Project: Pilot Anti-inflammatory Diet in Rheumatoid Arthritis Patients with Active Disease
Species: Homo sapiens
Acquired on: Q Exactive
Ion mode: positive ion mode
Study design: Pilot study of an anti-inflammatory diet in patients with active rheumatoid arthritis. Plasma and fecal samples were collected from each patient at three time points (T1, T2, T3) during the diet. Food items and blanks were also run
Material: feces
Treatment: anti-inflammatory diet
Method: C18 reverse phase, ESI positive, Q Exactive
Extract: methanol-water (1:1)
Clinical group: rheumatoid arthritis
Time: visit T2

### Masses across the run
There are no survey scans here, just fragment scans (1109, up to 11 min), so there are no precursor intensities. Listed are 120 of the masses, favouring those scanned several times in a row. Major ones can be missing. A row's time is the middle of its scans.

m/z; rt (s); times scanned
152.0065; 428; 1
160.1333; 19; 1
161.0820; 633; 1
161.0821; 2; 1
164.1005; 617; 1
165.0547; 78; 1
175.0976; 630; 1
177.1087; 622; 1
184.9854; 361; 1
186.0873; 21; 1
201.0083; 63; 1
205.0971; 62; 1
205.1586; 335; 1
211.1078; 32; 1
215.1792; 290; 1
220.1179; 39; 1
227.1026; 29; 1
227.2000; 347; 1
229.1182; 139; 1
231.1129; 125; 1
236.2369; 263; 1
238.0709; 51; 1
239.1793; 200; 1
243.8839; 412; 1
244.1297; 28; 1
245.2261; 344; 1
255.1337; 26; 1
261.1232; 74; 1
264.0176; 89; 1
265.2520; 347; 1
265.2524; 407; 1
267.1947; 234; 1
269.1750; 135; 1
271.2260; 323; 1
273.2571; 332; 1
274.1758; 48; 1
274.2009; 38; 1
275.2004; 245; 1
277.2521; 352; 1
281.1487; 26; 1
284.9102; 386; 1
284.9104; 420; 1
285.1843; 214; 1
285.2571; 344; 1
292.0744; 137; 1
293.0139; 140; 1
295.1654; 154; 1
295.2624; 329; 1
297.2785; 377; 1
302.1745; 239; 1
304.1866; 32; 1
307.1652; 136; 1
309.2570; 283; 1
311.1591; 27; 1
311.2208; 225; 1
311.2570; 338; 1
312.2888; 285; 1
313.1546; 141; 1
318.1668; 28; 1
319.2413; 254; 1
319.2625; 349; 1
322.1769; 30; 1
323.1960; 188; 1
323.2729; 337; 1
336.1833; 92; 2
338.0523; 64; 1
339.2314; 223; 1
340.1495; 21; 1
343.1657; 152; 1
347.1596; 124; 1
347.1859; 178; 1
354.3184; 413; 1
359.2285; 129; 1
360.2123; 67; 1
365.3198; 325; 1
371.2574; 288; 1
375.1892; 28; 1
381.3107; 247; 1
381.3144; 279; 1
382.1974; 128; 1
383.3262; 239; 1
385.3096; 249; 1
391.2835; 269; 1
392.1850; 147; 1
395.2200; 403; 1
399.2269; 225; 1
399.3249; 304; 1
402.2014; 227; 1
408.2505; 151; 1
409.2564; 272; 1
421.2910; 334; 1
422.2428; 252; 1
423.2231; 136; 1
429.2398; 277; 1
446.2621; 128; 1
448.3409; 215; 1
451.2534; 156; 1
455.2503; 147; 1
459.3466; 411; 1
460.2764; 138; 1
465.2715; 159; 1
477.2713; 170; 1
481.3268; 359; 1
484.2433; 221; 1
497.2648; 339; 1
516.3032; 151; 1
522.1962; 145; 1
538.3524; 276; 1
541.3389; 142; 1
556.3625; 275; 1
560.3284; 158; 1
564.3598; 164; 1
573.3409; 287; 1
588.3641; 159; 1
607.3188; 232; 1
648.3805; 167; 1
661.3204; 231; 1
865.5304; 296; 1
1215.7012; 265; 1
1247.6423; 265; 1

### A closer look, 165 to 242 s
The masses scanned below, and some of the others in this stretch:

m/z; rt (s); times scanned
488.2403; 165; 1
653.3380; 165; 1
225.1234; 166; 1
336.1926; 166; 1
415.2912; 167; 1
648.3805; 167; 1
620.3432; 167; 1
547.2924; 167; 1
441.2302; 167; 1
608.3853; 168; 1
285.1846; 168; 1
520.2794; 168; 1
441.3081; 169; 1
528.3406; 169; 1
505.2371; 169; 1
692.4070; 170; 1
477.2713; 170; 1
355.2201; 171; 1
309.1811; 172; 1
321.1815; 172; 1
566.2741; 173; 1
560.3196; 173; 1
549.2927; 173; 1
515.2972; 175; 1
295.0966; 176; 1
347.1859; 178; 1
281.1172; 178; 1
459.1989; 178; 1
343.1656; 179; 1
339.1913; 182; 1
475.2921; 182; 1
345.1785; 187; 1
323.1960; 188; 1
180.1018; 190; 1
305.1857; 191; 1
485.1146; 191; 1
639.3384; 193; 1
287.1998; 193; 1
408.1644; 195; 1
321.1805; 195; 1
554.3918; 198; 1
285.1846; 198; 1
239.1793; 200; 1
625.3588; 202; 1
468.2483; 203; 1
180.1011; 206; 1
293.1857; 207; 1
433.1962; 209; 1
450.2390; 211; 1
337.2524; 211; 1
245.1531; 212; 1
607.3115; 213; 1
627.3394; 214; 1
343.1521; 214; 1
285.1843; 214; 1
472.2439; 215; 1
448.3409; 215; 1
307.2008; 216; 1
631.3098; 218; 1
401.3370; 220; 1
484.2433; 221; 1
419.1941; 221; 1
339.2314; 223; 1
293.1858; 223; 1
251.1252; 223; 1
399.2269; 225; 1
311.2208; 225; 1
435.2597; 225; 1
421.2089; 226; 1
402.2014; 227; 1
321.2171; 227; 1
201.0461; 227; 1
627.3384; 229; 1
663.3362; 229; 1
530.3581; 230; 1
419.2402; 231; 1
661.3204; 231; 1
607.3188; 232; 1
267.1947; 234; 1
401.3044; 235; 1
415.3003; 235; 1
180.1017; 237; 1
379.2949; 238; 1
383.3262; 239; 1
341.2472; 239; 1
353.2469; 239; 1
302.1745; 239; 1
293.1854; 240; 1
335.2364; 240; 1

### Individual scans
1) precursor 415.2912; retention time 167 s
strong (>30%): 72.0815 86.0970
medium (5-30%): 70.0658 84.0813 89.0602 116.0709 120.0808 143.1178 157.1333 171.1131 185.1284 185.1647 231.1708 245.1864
Likely formula C20H38N4O5 ([M+H]+, ion C20H39N4O5+). Estimated probability 0.93. Likely class: Polypeptides.
Annotated peaks:
- m/z 70.0658 C4H8N+
- m/z 72.0815 C4H10N+
- m/z 84.0813 C5H10N+
- m/z 86.0970 C5H12N+
- m/z 116.0709 C5H10NO2+
- m/z 120.0808 C8H10N+
- m/z 143.1178 C7H15N2O+
- m/z 157.1333 C8H17N2O+
- m/z 171.1131 C8H15N2O2+
- m/z 185.1284 C9H17N2O2+
- m/z 185.1647 C10H21N2O+
- m/z 231.1708 C11H23N2O3+
- m/z 245.1864 C12H25N2O3+
Chance of each structure for C20H38N4O5 [M+H]+:
- CCC(C)C(NC(=O)C(NC(=O)C(NC(=O)C(C)N)C(C)CC)C(C)C)C(=O)O (in silico) 7%
- CCC(C)C(NC(=O)C(C)N)C(=O)NC(C(=O)NC(CC(C)C)C(=O)O)C(C)C (in silico) 3%
- other 90%

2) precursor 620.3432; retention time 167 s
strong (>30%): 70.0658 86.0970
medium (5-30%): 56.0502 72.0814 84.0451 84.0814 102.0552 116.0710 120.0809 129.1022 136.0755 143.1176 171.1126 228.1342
By mass alone: 120.0809 C8H10N+, 116.0710 C5H10NO2+, 102.0552 C4H8NO2+, 86.0970 C5H12N+, 84.0814 C5H10N+, 84.0451 C4H6NO+, 72.0814 C4H10N+, 70.0658 C4H8N+, 56.0502 C3H6N+. Commonly read as 86.0970 (leucine or isoleucine immonium), 84.0814 (lysine or pipecolate immonium), 70.0658 (proline immonium), though other structures fit.

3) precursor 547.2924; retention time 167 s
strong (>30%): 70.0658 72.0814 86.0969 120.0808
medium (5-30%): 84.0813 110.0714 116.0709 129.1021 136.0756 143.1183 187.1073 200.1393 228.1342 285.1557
By mass alone: 143.1183 C7H15N2O+, 120.0808 C8H10N+, 116.0709 C5H10NO2+, 86.0969 C5H12N+, 84.0813 C5H10N+, 72.0814 C4H10N+, 70.0658 C4H8N+. Commonly read as 120.0808 (phenylalanine immonium), 86.0969 (leucine or isoleucine immonium), 84.0813 (lysine or pipecolate immonium), though other structures fit.

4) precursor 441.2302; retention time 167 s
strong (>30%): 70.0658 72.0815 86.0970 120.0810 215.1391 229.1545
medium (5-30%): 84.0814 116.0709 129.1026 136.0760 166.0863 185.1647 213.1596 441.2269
By mass alone: 129.1026 C6H13N2O+, 120.0810 C8H10N+, 116.0709 C5H10NO2+, 86.0970 C5H12N+, 84.0814 C5H10N+, 72.0815 C4H10N+, 70.0658 C4H8N+. Commonly read as 120.0810 (phenylalanine immonium), 86.0970 (leucine or isoleucine immonium), 84.0814 (lysine or pipecolate immonium), though other structures fit.

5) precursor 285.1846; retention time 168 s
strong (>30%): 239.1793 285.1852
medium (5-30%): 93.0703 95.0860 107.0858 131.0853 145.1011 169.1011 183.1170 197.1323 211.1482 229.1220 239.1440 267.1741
Precursor loses H2O to 267.1741, CH2O2 to 239.1793, C2H6O to 239.1440, C4H8 to 229.1220. By mass alone: 169.1011 C13H13+, 145.1011 C11H13+, 131.0853 C10H11+, 107.0858 C8H11+, 95.0860 C7H11+, 93.0703 C7H9+.

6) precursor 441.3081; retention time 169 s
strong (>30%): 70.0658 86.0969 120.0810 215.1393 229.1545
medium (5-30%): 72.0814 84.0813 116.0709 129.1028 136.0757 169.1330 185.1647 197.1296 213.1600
Likely formula C22H40N4O5 ([M+H]+, ion C22H41N4O5+). Estimated probability 0.96. Likely class: Polypeptides.
Annotated peaks:
- m/z 70.0658 C4H8N+
- m/z 72.0814 C4H10N+
- m/z 84.0813 C5H10N+
- m/z 86.0969 C5H12N+
- m/z 116.0709 C5H10NO2+
- m/z 120.0810 C8H10N+
- m/z 129.1028 C6H13N2O+
- m/z 136.0757 C8H10NO+
- m/z 169.1330 C9H17N2O+
- m/z 185.1647 C10H21N2O+
- m/z 197.1296 C10H17N2O2+
- m/z 213.1600 C11H21N2O2+
- m/z 215.1393 C10H19N2O3+
- m/z 229.1545 C11H21N2O3+

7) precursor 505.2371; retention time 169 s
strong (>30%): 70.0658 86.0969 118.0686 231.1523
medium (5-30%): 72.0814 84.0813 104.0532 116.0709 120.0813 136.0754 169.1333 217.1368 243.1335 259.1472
By mass alone: 120.0813 C8H10N+, 116.0709 C5H10NO2+, 86.0969 C5H12N+, 84.0813 C5H10N+, 72.0814 C4H10N+, 70.0658 C4H8N+. Commonly read as 120.0813 (phenylalanine immonium), 86.0969 (leucine or isoleucine immonium), 84.0813 (lysine or pipecolate immonium), though other structures fit.

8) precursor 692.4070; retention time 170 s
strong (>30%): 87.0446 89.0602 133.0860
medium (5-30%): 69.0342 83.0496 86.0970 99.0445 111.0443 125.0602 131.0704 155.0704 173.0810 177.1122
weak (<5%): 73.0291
Likely formula C30H58O16 ([M+NH4]+, ion C30H62NO16+). Estimated probability 0.97.
Annotated peaks:
- m/z 69.0342 C4H5O+
- m/z 73.0291 C3H5O2+
- m/z 83.0496 C5H7O+
- m/z 87.0446 C4H7O2+
- m/z 89.0602 C4H9O2+
- m/z 99.0445 C5H7O2+
- m/z 111.0443 C6H7O2+
- m/z 125.0602 C7H9O2+
- m/z 131.0704 C6H11O3+
- m/z 133.0860 C6H13O3+
- m/z 155.0704 C8H11O3+
- m/z 173.0810 C8H13O4+
- m/z 177.1122 C8H17O4+

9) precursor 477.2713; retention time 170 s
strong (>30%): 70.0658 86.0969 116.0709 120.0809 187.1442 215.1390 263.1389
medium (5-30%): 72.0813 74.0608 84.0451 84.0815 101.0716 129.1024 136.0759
Likely formula C24H36N4O6 ([M+H]+, ion C24H37N4O6+). Estimated probability 0.98. Likely class: Polypeptides.
Annotated peaks:
- m/z 70.0658 C4H8N+
- m/z 72.0813 C4H10N+
- m/z 74.0608 C3H8NO+
- m/z 84.0451 C4H6NO+
- m/z 84.0815 C5H10N+
- m/z 86.0969 C5H12N+
- m/z 101.0716 C4H9N2O+
- m/z 116.0709 C5H10NO2+
- m/z 120.0809 C8H10N+
- m/z 129.1024 C6H13N2O+
- m/z 136.0759 C8H10NO+
- m/z 187.1442 C9H19N2O2+
- m/z 215.1390 C10H19N2O3+
- m/z 263.1389 C14H19N2O3+
Chance of each structure for C24H36N4O6 [M+H]+:
- CCC(C)C(NC(=O)C(N)C(C)O)C(=O)NC(Cc1ccccc1)C(=O)N1CCCC1C(=O)O (in silico) 19%
- CC(C)CC(NC(=O)C(N)C(C)O)C(=O)NC(Cc1ccccc1)C(=O)N1CCCC1C(=O)O (in silico) 3%
- other 78%

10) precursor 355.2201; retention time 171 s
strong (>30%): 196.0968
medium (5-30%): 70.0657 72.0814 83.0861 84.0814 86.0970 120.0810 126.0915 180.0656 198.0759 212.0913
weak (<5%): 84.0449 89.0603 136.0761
By mass alone: 120.0810 C8H10N+, 86.0970 C5H12N+, 84.0814 C5H10N+, 83.0861 C6H11+, 72.0814 C4H10N+, 70.0657 C4H8N+. Commonly read as 86.0970 (leucine or isoleucine immonium), though other structures fit. Ranked ion formulas (unconfirmed): C18H31N2O5+ 0.15.

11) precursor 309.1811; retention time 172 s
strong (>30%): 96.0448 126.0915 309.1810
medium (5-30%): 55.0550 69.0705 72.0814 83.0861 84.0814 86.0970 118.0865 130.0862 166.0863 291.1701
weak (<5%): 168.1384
Composition C16H25N2O4+; not identified further. Estimated probability 0.97.
Annotated peaks:
- m/z 55.0550 C4H7+
- m/z 69.0705 C5H9+
- m/z 72.0814 C4H10N+
- m/z 83.0861 C6H11+
- m/z 84.0814 C5H10N+
- m/z 86.0970 C5H12N+
- m/z 96.0448 C5H6NO+
- m/z 118.0865 C5H12NO2+
- m/z 126.0915 C7H12NO+
- m/z 130.0862 C6H12NO2+
- m/z 166.0863 C9H12NO2+
- m/z 168.1384 C10H18NO+
- m/z 291.1701 C16H23N2O3+
- m/z 309.1810 C16H25N2O4+ (precursor)

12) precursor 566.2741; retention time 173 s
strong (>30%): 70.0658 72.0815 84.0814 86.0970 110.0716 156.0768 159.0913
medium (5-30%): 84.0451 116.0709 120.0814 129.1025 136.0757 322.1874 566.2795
By mass alone: 159.0913 C10H11N2+, 120.0814 C8H10N+, 116.0709 C5H10NO2+, 86.0970 C5H12N+, 84.0814 C5H10N+, 84.0451 C4H6NO+, 72.0815 C4H10N+, 70.0658 C4H8N+. Commonly read as 159.0913 (tryptophan immonium), 120.0814 (phenylalanine immonium), 86.0970 (leucine or isoleucine immonium), though other structures fit.

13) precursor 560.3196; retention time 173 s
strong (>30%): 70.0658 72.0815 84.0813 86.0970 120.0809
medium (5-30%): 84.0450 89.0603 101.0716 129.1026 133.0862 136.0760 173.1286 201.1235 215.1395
By mass alone: 129.1026 C6H13N2O+, 120.0809 C8H10N+, 101.0716 C4H9N2O+, 89.0603 C4H9O2+, 86.0970 C5H12N+, 84.0813 C5H10N+, 84.0450 C4H6NO+, 72.0815 C4H10N+, 70.0658 C4H8N+. Commonly read as 120.0809 (phenylalanine immonium), 89.0603 (polyethylene glycol unit), 86.0970 (leucine or isoleucine immonium), though other structures fit.

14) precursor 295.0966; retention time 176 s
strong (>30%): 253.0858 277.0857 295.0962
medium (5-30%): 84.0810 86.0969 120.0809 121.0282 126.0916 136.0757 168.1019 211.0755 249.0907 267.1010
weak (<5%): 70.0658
Precursor loses H2O to 277.0857, C2H2O to 253.0858, CH2O2 to 249.0907. By mass alone: 120.0809 C8H10N+, 86.0969 C5H12N+, 84.0810 C5H10N+, 70.0658 C4H8N+.

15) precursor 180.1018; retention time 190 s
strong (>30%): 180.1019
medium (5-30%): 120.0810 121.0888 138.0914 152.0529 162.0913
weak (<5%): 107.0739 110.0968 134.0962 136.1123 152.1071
Composition C10H14NO2+; not identified further. Estimated probability 1.00.
Annotated peaks:
- m/z 110.0968 C7H12N+
- m/z 120.0810 C8H10N+
- m/z 121.0888 C8H11N+•
- m/z 134.0962 C9H12N+
- m/z 136.1123 C9H14N+
- m/z 138.0914 C8H12NO+
- m/z 152.1071 C9H14NO+
- m/z 162.0913 C10H12NO+
- m/z 180.1019 C10H14NO2+ (precursor)

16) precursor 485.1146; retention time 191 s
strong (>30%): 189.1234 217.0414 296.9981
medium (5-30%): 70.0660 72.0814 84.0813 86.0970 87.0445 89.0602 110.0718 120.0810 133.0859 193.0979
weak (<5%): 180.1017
By mass alone: 120.0810 C8H10N+, 89.0602 C4H9O2+, 87.0445 C4H7O2+, 86.0970 C5H12N+, 84.0813 C5H10N+, 72.0814 C4H10N+, 70.0660 C4H8N+. Commonly read as 89.0602 (polyethylene glycol unit), 86.0970 (leucine or isoleucine immonium), though other structures fit.

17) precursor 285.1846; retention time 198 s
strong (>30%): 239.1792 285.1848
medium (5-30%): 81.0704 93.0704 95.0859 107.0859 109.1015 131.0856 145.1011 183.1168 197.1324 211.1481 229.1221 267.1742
Composition C19H25O2+; not identified further. Estimated probability 1.00.
Annotated peaks:
- m/z 81.0704 C6H9+
- m/z 93.0704 C7H9+
- m/z 95.0859 C7H11+
- m/z 107.0859 C8H11+
- m/z 109.1015 C8H13+
- m/z 131.0856 C10H11+
- m/z 145.1011 C11H13+
- m/z 183.1168 C14H15+
- m/z 197.1324 C15H17+
- m/z 211.1481 C16H19+
- m/z 229.1221 C15H17O2+
- m/z 239.1792 C18H23+
- m/z 267.1742 C19H23O+
- m/z 285.1848 C19H25O2+ (precursor)

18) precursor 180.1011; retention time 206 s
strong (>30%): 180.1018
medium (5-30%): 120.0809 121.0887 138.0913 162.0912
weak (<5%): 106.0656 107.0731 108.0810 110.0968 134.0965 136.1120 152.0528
Composition C10H14NO2+; not identified further. Estimated probability 0.99.
Annotated peaks:
- m/z 110.0968 C7H12N+
- m/z 120.0809 C8H10N+
- m/z 121.0887 C8H11N+•
- m/z 134.0965 C9H12N+
- m/z 136.1120 C9H14N+
- m/z 138.0913 C8H12NO+
- m/z 162.0912 C10H12NO+
- m/z 180.1018 C10H14NO2+ (precursor)

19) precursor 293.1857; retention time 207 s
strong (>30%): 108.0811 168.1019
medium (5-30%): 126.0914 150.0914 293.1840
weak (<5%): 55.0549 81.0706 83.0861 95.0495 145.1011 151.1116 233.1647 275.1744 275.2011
Composition C16H25N2O3+; not identified further. Estimated probability 0.98.
Annotated peaks:
- m/z 83.0861 C6H11+
- m/z 108.0811 C7H10N+
- m/z 126.0914 C7H12NO+
- m/z 150.0914 C9H12NO+
- m/z 168.1019 C9H14NO2+
- m/z 275.1744 C16H23N2O2+
- m/z 293.1840 C16H25N2O3+ (precursor)

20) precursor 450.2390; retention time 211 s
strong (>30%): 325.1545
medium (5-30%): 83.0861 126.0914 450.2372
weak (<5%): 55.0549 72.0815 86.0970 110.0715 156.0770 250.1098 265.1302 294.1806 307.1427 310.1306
By mass alone: 83.0861 C6H11+. Ranked ion formulas (unconfirmed): C26H32N3O4+ 0.37.

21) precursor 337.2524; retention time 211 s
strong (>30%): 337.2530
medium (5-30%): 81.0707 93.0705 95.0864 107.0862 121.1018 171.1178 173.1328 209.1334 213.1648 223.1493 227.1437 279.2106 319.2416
Level 4: C24H33O+.
Annotated peaks:
- m/z 81.0707 C6H9+
- m/z 93.0705 C7H9+
- m/z 95.0864 C7H11+
- m/z 107.0862 C8H11+
- m/z 121.1018 C9H13+
- m/z 171.1178 C13H15+
- m/z 173.1328 C13H17+
- m/z 209.1334 C16H17+
- m/z 213.1648 C16H21+
- m/z 223.1493 C17H19+
- m/z 227.1437 C16H19O+
- m/z 279.2106 C21H27+
- m/z 319.2416 C24H31+
- m/z 337.2530 C24H33O+ (precursor)

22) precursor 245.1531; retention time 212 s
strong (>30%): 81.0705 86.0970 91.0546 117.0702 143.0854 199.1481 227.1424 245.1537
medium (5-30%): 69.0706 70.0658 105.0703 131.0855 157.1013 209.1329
Precursor loses H2O to 227.1424, 2 H2O to 209.1329, CH2O2 to 199.1481. By mass alone: 157.1013 C12H13+, 143.0854 C11H11+, 131.0855 C10H11+, 117.0702 C9H9+, 105.0703 C8H9+, 91.0546 C7H7+, 86.0970 C5H12N+, 81.0705 C6H9+, 70.0658 C4H8N+, 69.0706 C5H9+. Commonly read as 91.0546 (benzyl or tropylium), 86.0970 (leucine or isoleucine immonium), 70.0658 (proline immonium), though other structures fit.

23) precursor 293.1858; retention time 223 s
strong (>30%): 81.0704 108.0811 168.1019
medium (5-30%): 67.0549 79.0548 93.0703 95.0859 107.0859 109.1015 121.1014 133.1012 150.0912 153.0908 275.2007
Composition C16H25N2O3+; not identified further. A better scan would help confirm this. Estimated probability 0.91.
Annotated peaks:
- m/z 67.0549 C5H7+
- m/z 79.0548 C6H7+
- m/z 81.0704 C6H9+
- m/z 93.0703 C7H9+
- m/z 95.0859 C7H11+
- m/z 107.0859 C8H11+
- m/z 108.0811 C7H10N+
- m/z 109.1015 C8H13+
- m/z 121.1014 C9H13+
- m/z 133.1012 C10H13+
- m/z 150.0912 C9H12NO+
- m/z 153.0908 C9H13O2+
- m/z 168.1019 C9H14NO2+

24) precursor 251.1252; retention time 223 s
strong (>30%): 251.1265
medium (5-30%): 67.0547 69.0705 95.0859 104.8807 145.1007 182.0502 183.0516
By mass alone: 95.0859 C7H11+, 69.0705 C5H9+, 67.0547 C5H7+.

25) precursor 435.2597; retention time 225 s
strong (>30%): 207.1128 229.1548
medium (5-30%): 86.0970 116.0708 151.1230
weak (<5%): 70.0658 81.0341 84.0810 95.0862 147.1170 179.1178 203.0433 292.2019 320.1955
Tentative composition C22H35N4O5+. This spectrum alone may not be enough to confirm it. Estimated probability 0.66.
Annotated peaks:
- m/z 86.0970 C5H12N+
- m/z 116.0708 C5H10NO2+
- m/z 151.1230 C9H15N2+
- m/z 207.1128 C11H15N2O2+
- m/z 229.1548 C11H21N2O3+
- m/z 292.2019 C16H26N3O2+

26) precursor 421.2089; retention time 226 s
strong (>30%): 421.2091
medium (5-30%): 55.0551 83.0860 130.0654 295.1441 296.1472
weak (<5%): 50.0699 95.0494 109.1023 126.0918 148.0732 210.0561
By mass alone: 130.0654 C9H8N+, 126.0918 C7H12NO+, 83.0860 C6H11+, 55.0551 C4H7+. Commonly read as 130.0654 (indole methylene), though other structures fit.

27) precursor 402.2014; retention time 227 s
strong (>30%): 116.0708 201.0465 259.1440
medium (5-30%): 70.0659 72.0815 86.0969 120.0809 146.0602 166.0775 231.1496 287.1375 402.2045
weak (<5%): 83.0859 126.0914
Likely formula C21H27N3O5 ([M+H]+, ion C21H28N3O5+). Estimated probability 0.85. Likely class: Carboxylic acids and derivatives.
Annotated peaks:
- m/z 70.0659 C4H8N+
- m/z 72.0815 C4H10N+
- m/z 83.0859 C6H11+
- m/z 86.0969 C5H12N+
- m/z 116.0708 C5H10NO2+
- m/z 120.0809 C8H10N+
- m/z 126.0914 C7H12NO+
- m/z 146.0602 C9H8NO+
- m/z 231.1496 C14H19N2O+
- m/z 259.1440 C15H19N2O2+
- m/z 402.2045 C21H28N3O5+ (precursor)

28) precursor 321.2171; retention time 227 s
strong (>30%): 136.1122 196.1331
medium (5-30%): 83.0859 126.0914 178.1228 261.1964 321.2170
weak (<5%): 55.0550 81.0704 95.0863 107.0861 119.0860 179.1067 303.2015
Tentative composition C18H29N2O3+. Estimated probability 0.81.
Annotated peaks:
- m/z 83.0859 C6H11+
- m/z 126.0914 C7H12NO+
- m/z 136.1122 C9H14N+
- m/z 178.1228 C11H16NO+
- m/z 196.1331 C11H18NO2+
- m/z 261.1964 C16H25N2O+
- m/z 321.2170 C18H29N2O3+ (precursor)

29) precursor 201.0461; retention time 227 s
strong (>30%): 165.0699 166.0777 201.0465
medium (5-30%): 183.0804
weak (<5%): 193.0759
[M+H-H2O]+ of C13H11ClO; best candidate, uncertain: 4-Chlorobenzhydrol, OC(c1ccccc1)c1ccc(Cl)cc1. Estimated probability 0.56. Likely class: Benzene and substituted derivatives.
Annotated peaks:
- m/z 165.0699 C13H9+
- m/z 166.0777 C13H10+•
- m/z 201.0465 C13H10Cl+ (precursor)
Chance of each structure for C13H11ClO [M+H-H2O]+:
- 4-Chlorobenzhydrol, OC(c1ccccc1)c1ccc(Cl)cc1 56%
- other 44%

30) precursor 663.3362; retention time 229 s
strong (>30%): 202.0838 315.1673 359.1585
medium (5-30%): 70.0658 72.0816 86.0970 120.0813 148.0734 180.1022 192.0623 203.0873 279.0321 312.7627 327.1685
By mass alone: 120.0813 C8H10N+, 86.0970 C5H12N+, 72.0816 C4H10N+, 70.0658 C4H8N+.

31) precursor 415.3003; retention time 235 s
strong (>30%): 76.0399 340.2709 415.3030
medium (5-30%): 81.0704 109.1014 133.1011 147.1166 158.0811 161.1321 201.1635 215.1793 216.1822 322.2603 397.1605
Precursor loses C2H5NO2 to 340.2709. By mass alone: 161.1321 C12H17+, 147.1166 C11H15+, 133.1011 C10H13+, 109.1014 C8H13+, 81.0704 C6H9+, 76.0399 C2H6NO2+.

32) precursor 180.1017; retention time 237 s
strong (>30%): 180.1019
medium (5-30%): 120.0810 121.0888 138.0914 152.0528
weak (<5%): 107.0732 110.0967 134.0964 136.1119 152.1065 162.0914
Composition C10H14NO2+; not identified further. May be an in-source fragment. Estimated probability 0.99.
Annotated peaks:
- m/z 110.0967 C7H12N+
- m/z 120.0810 C8H10N+
- m/z 121.0888 C8H11N+•
- m/z 134.0964 C9H12N+
- m/z 136.1119 C9H14N+
- m/z 138.0914 C8H12NO+
- m/z 152.1065 C9H14NO+
- m/z 162.0914 C10H12NO+
- m/z 180.1019 C10H14NO2+ (precursor)

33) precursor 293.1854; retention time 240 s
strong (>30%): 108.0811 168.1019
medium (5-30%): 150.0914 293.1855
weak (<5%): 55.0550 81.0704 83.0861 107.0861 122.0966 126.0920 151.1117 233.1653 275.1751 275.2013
Composition C16H25N2O3+; not identified further. Estimated probability 0.98.
Annotated peaks:
- m/z 108.0811 C7H10N+
- m/z 126.0920 C7H12NO+
- m/z 150.0914 C9H12NO+
- m/z 168.1019 C9H14NO2+
- m/z 275.1751 C16H23N2O2+
- m/z 293.1855 C16H25N2O3+ (precursor)

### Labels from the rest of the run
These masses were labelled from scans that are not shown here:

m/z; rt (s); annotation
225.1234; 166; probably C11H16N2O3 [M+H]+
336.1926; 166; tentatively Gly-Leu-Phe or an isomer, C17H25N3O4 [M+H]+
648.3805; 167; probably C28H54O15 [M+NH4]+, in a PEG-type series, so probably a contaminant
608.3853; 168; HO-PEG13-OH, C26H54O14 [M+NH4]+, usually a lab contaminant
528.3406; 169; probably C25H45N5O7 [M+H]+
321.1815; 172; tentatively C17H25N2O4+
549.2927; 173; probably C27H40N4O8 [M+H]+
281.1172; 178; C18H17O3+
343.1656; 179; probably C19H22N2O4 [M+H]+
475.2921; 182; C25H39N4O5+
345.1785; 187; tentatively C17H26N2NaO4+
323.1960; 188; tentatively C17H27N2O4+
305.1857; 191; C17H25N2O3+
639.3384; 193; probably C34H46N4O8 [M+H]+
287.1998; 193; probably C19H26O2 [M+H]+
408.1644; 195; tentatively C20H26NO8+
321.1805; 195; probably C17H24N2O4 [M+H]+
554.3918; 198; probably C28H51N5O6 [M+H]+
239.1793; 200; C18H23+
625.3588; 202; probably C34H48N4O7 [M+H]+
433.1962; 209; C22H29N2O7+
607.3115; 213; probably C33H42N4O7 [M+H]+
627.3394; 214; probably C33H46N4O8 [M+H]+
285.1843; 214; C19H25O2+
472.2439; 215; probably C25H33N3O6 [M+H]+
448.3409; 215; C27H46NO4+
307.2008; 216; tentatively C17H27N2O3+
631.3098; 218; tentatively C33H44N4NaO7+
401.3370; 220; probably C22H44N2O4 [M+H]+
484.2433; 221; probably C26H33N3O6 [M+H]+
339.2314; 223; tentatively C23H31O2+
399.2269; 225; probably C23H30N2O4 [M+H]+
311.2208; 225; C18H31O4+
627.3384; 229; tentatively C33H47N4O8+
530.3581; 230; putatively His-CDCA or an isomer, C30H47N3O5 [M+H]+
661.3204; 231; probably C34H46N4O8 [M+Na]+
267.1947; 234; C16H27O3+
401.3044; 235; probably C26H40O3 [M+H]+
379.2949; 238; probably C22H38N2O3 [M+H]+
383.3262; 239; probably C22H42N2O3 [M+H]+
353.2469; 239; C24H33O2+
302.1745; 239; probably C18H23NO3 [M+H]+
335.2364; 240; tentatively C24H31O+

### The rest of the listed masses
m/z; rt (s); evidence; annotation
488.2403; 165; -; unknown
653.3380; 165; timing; probably [M+Na]+ of the molecule that gives 648.3805 (C28H54O15), in a PEG-type series, so probably a contaminant
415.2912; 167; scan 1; probably C20H38N4O5 [M+H]+
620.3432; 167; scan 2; unknown
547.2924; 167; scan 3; unknown
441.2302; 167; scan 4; unknown
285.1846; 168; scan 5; unknown
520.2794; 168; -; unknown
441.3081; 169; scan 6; probably C22H40N4O5 [M+H]+
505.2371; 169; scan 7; unknown
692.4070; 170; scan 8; probably C30H58O16 [M+NH4]+, in a PEG-type series, so probably a contaminant
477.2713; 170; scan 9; probably C24H36N4O6 [M+H]+
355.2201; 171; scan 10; unknown
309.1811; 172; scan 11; C16H25N2O4+
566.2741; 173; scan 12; unknown
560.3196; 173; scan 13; unknown
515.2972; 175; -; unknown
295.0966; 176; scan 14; unknown
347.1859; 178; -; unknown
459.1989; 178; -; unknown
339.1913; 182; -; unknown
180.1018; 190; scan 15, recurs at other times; C10H14NO2+ (perhaps background, or a peak's tail)
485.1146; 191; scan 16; unknown
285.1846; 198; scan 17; C19H25O2+
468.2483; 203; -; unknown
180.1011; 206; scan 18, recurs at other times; C10H14NO2+ (perhaps background, or a peak's tail)
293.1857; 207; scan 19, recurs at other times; C16H25N2O3+ (perhaps background, or a peak's tail)
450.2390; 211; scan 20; unknown
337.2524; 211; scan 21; C24H33O+
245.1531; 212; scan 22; unknown
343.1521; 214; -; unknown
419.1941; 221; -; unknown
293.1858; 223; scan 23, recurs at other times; probably C16H25N2O3+ (perhaps background, or a peak's tail)
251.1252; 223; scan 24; unknown
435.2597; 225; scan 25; tentatively C22H35N4O5+
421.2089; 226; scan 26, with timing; probably [M+Na]+ of the molecule that gives 399.2269 (C23H30N2O4)
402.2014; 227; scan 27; probably C21H27N3O5 [M+H]+
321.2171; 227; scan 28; tentatively C18H29N2O3+
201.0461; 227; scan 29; tentatively 4-Chlorobenzhydrol, C13H11ClO [M+H-H2O]+
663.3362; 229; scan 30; unknown
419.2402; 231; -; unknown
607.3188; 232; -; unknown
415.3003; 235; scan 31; unknown
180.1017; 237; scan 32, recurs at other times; C10H14NO2+ (perhaps background, or a peak's tail)
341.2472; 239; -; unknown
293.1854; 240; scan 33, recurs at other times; C16H25N2O3+ (perhaps background, or a peak's tail)

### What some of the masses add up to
- At 167 s, 2 masses probably come from one molecule, C28H54O15, in a PEG-type series, so probably a contaminant: 648.3805 [M+NH4]+ and 653.3380 [M+Na]+.
- At 225 s, 2 masses probably come from one molecule, C23H30N2O4: 399.2269 [M+H]+ and 421.2089 [M+Na]+.